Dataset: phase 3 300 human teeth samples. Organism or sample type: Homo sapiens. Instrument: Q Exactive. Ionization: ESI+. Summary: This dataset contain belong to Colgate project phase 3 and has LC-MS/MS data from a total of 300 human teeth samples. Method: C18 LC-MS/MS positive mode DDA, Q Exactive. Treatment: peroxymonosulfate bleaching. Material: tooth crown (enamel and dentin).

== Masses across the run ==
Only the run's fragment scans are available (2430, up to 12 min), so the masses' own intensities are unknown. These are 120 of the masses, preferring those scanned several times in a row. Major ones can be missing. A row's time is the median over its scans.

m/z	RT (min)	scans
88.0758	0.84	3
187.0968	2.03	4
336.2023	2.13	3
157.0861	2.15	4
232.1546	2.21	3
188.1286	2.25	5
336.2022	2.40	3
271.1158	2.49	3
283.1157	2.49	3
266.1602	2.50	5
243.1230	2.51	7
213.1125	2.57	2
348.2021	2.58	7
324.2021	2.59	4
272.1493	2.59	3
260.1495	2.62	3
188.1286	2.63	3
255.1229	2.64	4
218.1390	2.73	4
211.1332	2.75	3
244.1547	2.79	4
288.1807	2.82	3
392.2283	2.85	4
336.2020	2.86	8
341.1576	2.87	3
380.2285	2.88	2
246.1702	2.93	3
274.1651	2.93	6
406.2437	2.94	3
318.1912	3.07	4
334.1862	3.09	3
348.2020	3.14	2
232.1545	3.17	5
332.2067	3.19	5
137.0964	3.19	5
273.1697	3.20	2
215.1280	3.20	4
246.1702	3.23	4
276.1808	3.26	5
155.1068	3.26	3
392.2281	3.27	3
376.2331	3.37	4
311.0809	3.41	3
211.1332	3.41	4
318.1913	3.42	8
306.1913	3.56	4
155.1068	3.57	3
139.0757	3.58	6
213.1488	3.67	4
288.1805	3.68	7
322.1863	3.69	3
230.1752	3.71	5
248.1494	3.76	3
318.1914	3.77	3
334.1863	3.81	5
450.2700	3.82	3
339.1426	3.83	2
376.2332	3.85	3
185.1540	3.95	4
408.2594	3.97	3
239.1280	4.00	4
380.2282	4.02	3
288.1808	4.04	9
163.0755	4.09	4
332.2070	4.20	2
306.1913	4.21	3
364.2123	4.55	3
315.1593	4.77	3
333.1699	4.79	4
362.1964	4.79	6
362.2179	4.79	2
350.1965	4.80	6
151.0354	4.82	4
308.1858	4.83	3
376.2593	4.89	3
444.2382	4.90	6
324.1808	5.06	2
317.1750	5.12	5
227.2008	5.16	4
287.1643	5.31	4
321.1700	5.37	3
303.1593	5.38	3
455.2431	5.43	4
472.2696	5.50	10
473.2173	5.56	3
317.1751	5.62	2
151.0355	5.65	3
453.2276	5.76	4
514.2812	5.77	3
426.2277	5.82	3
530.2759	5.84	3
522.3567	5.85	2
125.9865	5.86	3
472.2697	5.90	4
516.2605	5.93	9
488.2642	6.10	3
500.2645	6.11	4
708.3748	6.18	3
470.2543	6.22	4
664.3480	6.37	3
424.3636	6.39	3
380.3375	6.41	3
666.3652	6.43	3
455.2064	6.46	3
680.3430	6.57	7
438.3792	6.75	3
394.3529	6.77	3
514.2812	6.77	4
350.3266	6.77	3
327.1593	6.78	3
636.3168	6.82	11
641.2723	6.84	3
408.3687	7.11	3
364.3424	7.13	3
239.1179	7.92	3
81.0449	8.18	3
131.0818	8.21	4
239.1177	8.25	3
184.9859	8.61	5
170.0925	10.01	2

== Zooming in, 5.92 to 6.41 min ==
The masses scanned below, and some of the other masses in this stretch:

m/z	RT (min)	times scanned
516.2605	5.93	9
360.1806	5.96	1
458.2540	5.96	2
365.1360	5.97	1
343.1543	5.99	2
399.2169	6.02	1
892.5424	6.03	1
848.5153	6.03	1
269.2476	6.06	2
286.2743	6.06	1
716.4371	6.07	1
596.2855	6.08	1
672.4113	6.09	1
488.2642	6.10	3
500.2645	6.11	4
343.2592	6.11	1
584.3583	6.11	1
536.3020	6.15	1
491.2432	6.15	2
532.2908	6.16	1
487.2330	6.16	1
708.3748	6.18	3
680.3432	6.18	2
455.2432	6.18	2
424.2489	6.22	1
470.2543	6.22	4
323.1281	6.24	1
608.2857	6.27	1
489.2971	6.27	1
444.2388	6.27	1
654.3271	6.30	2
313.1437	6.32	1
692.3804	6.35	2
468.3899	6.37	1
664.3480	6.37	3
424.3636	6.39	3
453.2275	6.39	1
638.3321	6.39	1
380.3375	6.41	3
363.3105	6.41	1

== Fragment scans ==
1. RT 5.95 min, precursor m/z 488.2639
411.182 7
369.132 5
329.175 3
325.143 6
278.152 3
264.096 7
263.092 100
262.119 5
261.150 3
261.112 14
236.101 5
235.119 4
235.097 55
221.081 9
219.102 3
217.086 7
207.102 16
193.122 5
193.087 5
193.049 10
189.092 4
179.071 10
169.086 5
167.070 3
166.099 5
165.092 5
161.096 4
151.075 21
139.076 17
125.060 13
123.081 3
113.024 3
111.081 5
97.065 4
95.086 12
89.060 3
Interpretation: Small ions: 165.092 C10H13O2+, 139.076 C8H11O2+, 125.060 C7H9O2+, 111.081 C7H11O+, 95.086 C7H11+. Formula candidates: C27H38NO7+, score 0.39.

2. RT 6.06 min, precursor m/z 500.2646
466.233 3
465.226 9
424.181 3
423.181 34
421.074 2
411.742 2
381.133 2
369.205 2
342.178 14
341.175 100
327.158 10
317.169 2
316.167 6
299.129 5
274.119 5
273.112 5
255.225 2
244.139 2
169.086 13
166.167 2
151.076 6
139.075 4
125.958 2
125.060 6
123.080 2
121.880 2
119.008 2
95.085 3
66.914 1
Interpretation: C28H38NO7+; most likely C28H34O7 as [M+NH4]+. No structure assigned. Estimated probability 0.85.
Peak assignments: 125.060: C7H9O2+; 151.076: C9H11O2+; 169.086: C9H13O3+; 273.112: C16H17O4+; 299.129: C18H19O4+; 341.175: C21H25O4+; 423.181: C25H27O6+

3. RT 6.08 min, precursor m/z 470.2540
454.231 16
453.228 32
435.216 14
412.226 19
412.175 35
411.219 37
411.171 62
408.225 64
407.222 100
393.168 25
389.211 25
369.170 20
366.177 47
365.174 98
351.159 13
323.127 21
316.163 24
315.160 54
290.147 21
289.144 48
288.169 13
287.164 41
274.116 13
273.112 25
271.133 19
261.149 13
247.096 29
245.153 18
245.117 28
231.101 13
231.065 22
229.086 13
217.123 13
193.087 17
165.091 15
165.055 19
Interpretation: C27H36NO6+; most likely C27H32O6 as [M+NH4]+. No structure assigned. Estimated probability 0.95.
Peak assignments: 165.055: C9H9O3+; 165.091: C10H13O2+; 193.087: C11H13O3+; 217.123: C14H17O2+; 229.086: C14H13O3+; 231.065: C13H11O4+; 231.101: C14H15O3+; 245.117: C15H17O3+; 245.153: C16H21O2+; 261.149: C16H21O3+; 271.133: C17H19O3+; 273.112: C16H17O4+; 289.144: C17H21O4+; 315.160: C19H23O4+; 323.127: C20H19O4+; 351.159: C22H23O4+; 365.174: C23H25O4+; 369.170: C22H25O5+; 389.211: C26H29O3+; 407.222: C26H31O4+ (CH5NO2 lost); 412.226: C25H32O5+•; 453.228: C27H33O6+ (NH3 lost)

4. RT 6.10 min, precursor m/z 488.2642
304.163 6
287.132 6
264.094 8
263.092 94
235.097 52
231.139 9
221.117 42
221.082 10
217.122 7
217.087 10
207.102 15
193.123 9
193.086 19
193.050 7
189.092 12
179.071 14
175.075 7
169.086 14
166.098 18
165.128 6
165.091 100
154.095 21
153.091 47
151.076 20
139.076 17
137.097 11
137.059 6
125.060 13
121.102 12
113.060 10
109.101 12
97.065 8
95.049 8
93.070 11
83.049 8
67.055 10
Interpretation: Ion formula probably C27H38NO7+. Estimated probability 0.51.
Peak assignments: 67.055: C5H7+; 83.049: C5H7O+; 93.070: C7H9+; 95.049: C6H7O+; 97.065: C6H9O+; 109.101: C8H13+; 113.060: C6H9O2+; 121.102: C9H13+; 125.060: C7H9O2+; 137.059: C8H9O2+; 137.097: C9H13O+; 139.076: C8H11O2+; 151.076: C9H11O2+; 153.091: C9H13O2+; 165.091: C10H13O2+; 165.128: C11H17O+; 169.086: C9H13O3+; 175.075: C11H11O2+; 179.071: C10H11O3+; 189.092: C12H13O2+; 193.050: C10H9O4+; 193.086: C11H13O3+; 193.123: C12H17O2+; 207.102: C12H15O3+; 221.082: C12H13O4+; 221.117: C13H17O3+; 231.139: C15H19O2+; 235.097: C13H15O4+; 263.092: C14H15O5+

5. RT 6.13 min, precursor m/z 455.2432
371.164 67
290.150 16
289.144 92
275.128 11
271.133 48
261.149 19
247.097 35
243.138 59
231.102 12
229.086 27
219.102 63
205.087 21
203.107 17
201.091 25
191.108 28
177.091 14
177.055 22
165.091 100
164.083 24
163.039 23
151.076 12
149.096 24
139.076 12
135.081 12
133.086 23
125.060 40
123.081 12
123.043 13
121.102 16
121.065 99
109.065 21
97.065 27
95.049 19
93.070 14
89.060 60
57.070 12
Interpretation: Ion formula probably C27H35O6+. Estimated probability 0.82.
Peak assignments: 57.070: C4H9+; 93.070: C7H9+; 95.049: C6H7O+; 97.065: C6H9O+; 109.065: C7H9O+; 121.065: C8H9O+; 121.102: C9H13+; 125.060: C7H9O2+; 135.081: C9H11O+; 139.076: C8H11O2+; 149.096: C10H13O+; 151.076: C9H11O2+; 163.039: C9H7O3+; 164.083: C10H12O2+•; 165.091: C10H13O2+; 177.055: C10H9O3+; 177.091: C11H13O2+; 191.108: C12H15O2+; 201.091: C13H13O2+; 203.107: C13H15O2+; 205.087: C12H13O3+; 219.102: C13H15O3+; 229.086: C14H13O3+; 231.102: C14H15O3+; 243.138: C16H19O2+; 247.097: C14H15O4+; 261.149: C16H21O3+; 271.133: C17H19O3+; 275.128: C16H19O4+; 289.144: C17H21O4+

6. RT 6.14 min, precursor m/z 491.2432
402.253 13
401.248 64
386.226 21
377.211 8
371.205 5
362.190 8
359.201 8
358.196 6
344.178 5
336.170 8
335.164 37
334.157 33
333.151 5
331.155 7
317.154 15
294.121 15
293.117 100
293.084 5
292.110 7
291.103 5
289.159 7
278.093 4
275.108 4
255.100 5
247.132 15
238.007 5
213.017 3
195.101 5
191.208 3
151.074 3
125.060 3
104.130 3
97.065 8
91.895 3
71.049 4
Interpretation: Ion formula probably C30H35O6+. Estimated probability 0.64.
Peak assignments: 97.065: C6H9O+; 275.108: C19H15O2+; 289.159: C21H21O+; 291.103: C19H15O3+; 293.117: C19H17O3+; 317.154: C22H21O2+; 331.155: C19H23O5+; 334.157: C22H22O3+•; 335.164: C22H23O3+; 359.201: C25H27O2+; 377.211: C25H29O3+; 401.248: C28H33O2+ (C2H2O4 lost)

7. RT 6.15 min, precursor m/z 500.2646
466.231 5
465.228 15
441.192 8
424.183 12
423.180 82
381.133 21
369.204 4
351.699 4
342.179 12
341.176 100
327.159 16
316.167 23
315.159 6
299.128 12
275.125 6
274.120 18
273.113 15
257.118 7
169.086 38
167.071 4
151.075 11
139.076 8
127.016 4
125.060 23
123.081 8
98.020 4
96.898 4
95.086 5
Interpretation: C28H38NO7+; most likely C28H34O7 as [M+NH4]+. No structure assigned. Estimated probability 0.85.
Peak assignments: 95.086: C7H11+; 125.060: C7H9O2+; 139.076: C8H11O2+; 151.075: C9H11O2+; 167.071: C9H11O3+; 169.086: C9H13O3+; 257.118: C16H17O3+; 273.113: C16H17O4+; 274.120: C16H18O4+•; 299.128: C18H19O4+; 315.159: C19H23O4+; 316.167: C19H24O4+•; 327.159: C20H23O4+; 341.176: C21H25O4+; 423.180: C25H27O6+; 441.192: C25H29O7+ (C3H9N lost); 465.228: C28H33O6+ (H2O + NH3 lost)

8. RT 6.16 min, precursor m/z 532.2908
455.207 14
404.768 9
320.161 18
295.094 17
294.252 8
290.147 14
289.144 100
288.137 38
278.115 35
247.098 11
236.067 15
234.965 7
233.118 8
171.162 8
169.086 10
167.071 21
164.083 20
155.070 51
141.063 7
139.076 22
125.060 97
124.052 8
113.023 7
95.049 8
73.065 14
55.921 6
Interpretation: Small ions: 169.086 C9H13O3+, 167.071 C9H11O3+, 155.070 C8H11O3+, 139.076 C8H11O2+, 125.060 C7H9O2+, 113.023 C5H5O3+, 95.049 C6H7O+, 73.065 C4H9O+.

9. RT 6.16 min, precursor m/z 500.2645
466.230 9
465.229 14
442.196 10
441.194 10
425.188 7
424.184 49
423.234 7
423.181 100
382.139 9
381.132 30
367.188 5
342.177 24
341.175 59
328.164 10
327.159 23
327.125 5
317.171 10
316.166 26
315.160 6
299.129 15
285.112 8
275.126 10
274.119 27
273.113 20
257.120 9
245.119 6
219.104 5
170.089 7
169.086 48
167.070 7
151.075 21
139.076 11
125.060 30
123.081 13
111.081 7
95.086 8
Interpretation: C28H38NO7+; most likely C28H34O7 as [M+NH4]+. No structure assigned. Estimated probability 0.82.
Peak assignments: 95.086: C7H11+; 111.081: C7H11O+; 125.060: C7H9O2+; 139.076: C8H11O2+; 151.075: C9H11O2+; 167.070: C9H11O3+; 169.086: C9H13O3+; 273.113: C16H17O4+; 285.112: C17H17O4+; 299.129: C18H19O4+; 315.160: C19H23O4+; 316.166: C19H24O4+•; 327.159: C20H23O4+; 341.175: C21H25O4+; 423.181: C25H27O6+; 465.229: C28H33O6+ (H2O + NH3 lost)

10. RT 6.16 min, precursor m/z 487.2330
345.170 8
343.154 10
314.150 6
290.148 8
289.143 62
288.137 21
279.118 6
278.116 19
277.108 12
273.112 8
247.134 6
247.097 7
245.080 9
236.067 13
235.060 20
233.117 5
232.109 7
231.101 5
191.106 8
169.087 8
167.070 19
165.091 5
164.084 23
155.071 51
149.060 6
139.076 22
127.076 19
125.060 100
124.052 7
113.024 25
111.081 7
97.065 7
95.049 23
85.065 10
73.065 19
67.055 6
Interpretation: Ion formula probably C27H35O8+. Estimated probability 0.60.
Peak assignments: 67.055: C5H7+; 73.065: C4H9O+; 85.065: C5H9O+; 95.049: C6H7O+; 97.065: C6H9O+; 111.081: C7H11O+; 113.024: C5H5O3+; 125.060: C7H9O2+; 127.076: C7H11O2+; 139.076: C8H11O2+; 149.060: C9H9O2+; 155.071: C8H11O3+; 164.084: C10H12O2+•; 165.091: C10H13O2+; 167.070: C9H11O3+; 169.087: C9H13O3+; 191.106: C12H15O2+; 231.101: C14H15O3+; 233.117: C14H17O3+; 235.060: C12H11O5+; 245.080: C14H13O4+; 247.097: C14H15O4+; 247.134: C15H19O3+; 273.112: C16H17O4+; 277.108: C15H17O5+; 278.116: C15H18O5+•; 288.137: C17H20O4+•; 289.143: C17H21O4+; 343.154: C20H23O5+; 345.170: C20H25O5+

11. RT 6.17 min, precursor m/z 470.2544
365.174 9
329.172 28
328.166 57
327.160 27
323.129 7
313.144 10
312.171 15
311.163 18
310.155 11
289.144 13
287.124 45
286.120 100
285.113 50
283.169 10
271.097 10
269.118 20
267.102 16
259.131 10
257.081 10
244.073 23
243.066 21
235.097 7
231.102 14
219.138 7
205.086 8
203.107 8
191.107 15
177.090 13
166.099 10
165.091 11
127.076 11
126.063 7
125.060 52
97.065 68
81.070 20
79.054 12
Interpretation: C27H36NO6+; most likely C27H32O6 as [M+NH4]+. No structure assigned. Estimated probability 0.87.
Peak assignments: 79.054: C6H7+; 81.070: C6H9+; 97.065: C6H9O+; 125.060: C7H9O2+; 127.076: C7H11O2+; 165.091: C10H13O2+; 166.099: C10H14O2+•; 177.090: C11H13O2+; 191.107: C12H15O2+; 203.107: C13H15O2+; 205.086: C12H13O3+; 219.138: C14H19O2+; 231.102: C14H15O3+; 235.097: C13H15O4+; 243.066: C14H11O4+; 244.073: C14H12O4+•; 257.081: C15H13O4+; 267.102: C17H15O3+; 269.118: C17H17O3+; 271.097: C16H15O4+; 283.169: C19H23O2+; 285.113: C17H17O4+; 286.120: C17H18O4+•; 289.144: C17H21O4+; 313.144: C19H21O4+; 323.129: C20H19O4+; 327.160: C20H23O4+; 365.174: C23H25O4+

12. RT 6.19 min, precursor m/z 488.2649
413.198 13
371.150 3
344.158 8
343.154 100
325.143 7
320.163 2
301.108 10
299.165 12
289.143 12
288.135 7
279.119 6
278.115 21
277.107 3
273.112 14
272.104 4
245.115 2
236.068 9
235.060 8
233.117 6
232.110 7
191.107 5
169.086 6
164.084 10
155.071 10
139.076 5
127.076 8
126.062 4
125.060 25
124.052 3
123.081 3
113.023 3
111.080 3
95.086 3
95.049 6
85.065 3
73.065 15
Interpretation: Ion formula probably C27H38NO7+. Estimated probability 0.59.
Peak assignments: 73.065: C4H9O+; 95.049: C6H7O+; 125.060: C7H9O2+; 127.076: C7H11O2+; 139.076: C8H11O2+; 155.071: C8H11O3+; 164.084: C10H12O2+•; 169.086: C9H13O3+; 191.107: C12H15O2+; 235.060: C12H11O5+; 273.112: C16H17O4+; 278.115: C15H18O5+•; 299.165: C19H23O3+; 301.108: C17H17O5+; 343.154: C20H23O5+; 413.198: C24H29O6+ (C3H9NO lost)

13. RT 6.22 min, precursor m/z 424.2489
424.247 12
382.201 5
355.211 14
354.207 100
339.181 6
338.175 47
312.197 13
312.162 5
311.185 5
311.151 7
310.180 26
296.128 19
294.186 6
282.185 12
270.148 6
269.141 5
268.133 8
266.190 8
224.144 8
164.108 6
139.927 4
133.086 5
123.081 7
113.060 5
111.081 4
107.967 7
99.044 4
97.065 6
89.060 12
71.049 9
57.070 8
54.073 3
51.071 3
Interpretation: C26H34NO4+; most likely C26H33NO4 as [M+H]+. No structure assigned. Estimated probability 0.74.
Peak assignments: 57.070: C4H9+; 71.049: C4H7O+; 97.065: C6H9O+; 111.081: C7H11O+; 113.060: C6H9O2+; 164.108: C10H14NO+; 224.144: C16H18N+; 266.190: C19H24N+; 268.133: C17H18NO2+; 294.186: C20H24NO+; 296.128: C18H18NO3+; 310.180: C20H24NO2+; 312.197: C20H26NO2+; 338.175: C21H24NO3+ (C5H10O lost); 354.207: C22H28NO3+ (C4H6O lost); 382.201: C23H28NO4+ (C3H6 lost); 424.247: C26H34NO4+ precursor

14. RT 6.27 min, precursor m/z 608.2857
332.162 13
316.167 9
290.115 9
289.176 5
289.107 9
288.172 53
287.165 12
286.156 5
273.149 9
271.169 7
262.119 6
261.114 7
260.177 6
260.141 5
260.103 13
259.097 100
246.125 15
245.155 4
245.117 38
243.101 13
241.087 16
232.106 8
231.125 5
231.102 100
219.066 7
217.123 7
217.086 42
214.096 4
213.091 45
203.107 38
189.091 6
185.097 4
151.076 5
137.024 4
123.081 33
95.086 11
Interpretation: Small ions: 95.086 C7H11+.

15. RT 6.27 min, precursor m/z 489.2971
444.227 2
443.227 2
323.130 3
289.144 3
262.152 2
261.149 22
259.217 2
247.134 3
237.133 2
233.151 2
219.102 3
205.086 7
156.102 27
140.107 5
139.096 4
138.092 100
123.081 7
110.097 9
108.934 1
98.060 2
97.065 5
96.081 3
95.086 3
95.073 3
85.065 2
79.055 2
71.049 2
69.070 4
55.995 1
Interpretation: Small ions: 156.102 C8H14NO2+, 140.107 C8H14NO+, 138.092 C8H12NO+, 110.097 C7H12N+. Formula candidates: C27H41N2O6+, score 0.26.

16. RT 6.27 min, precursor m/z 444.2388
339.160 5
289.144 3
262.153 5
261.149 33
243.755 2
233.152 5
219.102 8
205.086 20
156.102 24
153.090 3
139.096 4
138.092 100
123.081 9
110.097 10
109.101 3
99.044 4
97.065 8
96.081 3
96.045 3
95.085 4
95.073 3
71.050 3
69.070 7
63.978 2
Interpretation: Formula candidates: C25H34NO6+, score 0.81. If C25H34NO6+: assigned product ions: 339.160 C21H23O4+, 261.149 C16H21O3+, 219.102 C13H15O3+, 205.086 C12H13O3+, 156.102 C8H14NO2+, 138.092 C8H12NO+, 110.097 C7H12N+, 97.065 C6H9O+, 95.085 C7H11+, 69.070 C5H9+.

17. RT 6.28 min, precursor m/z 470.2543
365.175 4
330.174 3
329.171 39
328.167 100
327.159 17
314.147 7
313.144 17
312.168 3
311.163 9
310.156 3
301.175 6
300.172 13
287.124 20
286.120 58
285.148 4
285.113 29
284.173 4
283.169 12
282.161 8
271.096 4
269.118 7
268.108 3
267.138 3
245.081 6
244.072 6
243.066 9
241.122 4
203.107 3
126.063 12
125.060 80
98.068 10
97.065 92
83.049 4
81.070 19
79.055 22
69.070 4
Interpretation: C27H36NO6+; most likely C27H32O6 as [M+NH4]+. No structure assigned. Estimated probability 0.90.
Peak assignments: 79.055: C6H7+; 81.070: C6H9+; 97.065: C6H9O+; 125.060: C7H9O2+; 243.066: C14H11O4+; 245.081: C14H13O4+; 269.118: C17H17O3+; 285.113: C17H17O4+; 286.120: C17H18O4+•; 300.172: C19H24O3+•; 313.144: C19H21O4+; 327.159: C20H23O4+; 328.167: C20H24O4+•; 365.175: C23H25O4+

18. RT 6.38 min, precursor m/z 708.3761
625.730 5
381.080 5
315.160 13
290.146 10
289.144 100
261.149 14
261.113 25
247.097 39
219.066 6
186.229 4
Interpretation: Formula candidates: C40H54NO10+, score 0.24.

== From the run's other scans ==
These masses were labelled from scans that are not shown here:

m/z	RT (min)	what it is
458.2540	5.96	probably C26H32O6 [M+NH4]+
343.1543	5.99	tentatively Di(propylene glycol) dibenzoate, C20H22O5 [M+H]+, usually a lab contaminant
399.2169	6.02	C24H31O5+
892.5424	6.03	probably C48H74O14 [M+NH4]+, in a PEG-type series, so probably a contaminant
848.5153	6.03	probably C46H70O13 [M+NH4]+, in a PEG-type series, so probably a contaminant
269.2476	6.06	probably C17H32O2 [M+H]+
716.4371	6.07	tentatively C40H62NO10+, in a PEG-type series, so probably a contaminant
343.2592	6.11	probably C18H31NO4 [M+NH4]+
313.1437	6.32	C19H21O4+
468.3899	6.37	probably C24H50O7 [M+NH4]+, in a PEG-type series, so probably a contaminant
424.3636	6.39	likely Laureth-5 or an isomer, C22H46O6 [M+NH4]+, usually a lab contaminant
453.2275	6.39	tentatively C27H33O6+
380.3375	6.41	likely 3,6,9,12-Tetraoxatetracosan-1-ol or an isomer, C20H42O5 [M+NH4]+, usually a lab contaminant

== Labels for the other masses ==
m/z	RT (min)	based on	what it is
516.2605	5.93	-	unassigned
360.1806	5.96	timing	probably [M+NH4]+ of the molecule that gives 343.1543 (tentatively Di(propylene glycol) dibenzoate), usually a lab contaminant
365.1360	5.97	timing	probably [M+Na]+ of the molecule that gives 343.1543 (tentatively Di(propylene glycol) dibenzoate), usually a lab contaminant
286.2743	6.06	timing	probably [M+NH4]+ of the molecule that gives 269.2476 (C17H32O2)
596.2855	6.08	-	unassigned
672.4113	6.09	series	probably an ethoxylated polymer, in a series with steps of C2H4O
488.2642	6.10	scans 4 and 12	tentatively C27H38NO7+
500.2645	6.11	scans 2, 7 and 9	probably C28H34O7 [M+NH4]+
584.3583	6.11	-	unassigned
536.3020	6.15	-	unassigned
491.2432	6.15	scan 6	tentatively C30H35O6+
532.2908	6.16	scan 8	unassigned
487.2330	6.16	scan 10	tentatively C27H35O8+
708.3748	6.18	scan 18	unassigned
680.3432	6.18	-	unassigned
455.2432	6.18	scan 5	tentatively C27H35O6+
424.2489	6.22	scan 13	probably C26H33NO4 [M+H]+
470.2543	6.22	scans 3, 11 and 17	probably C27H32O6 [M+NH4]+
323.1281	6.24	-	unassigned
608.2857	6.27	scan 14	unassigned
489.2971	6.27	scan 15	unassigned
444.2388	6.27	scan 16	unassigned
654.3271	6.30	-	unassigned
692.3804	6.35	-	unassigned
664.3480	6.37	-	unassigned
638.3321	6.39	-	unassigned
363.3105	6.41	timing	probably [M+H]+ of the molecule that gives 380.3375 (likely 3,6,9,12-Tetraoxatetracosan-1-ol or an isomer), usually a lab contaminant

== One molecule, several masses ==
- At 5.99 min, 3 masses probably come from one molecule, tentatively Di(propylene glycol) dibenzoate (C20H22O5), usually a lab contaminant: 343.1543 [M+H]+, 365.1360 [M+Na]+ and 360.1806 [M+NH4]+.
- At 6.06 min, 2 masses probably come from one molecule, C17H32O2: 269.2476 [M+H]+ and 286.2743 [M+NH4]+.
- At 6.41 min, 2 masses probably come from one molecule, likely 3,6,9,12-Tetraoxatetracosan-1-ol or an isomer (C20H42O5), usually a lab contaminant: 380.3375 [M+NH4]+ and 363.3105 [M+H]+.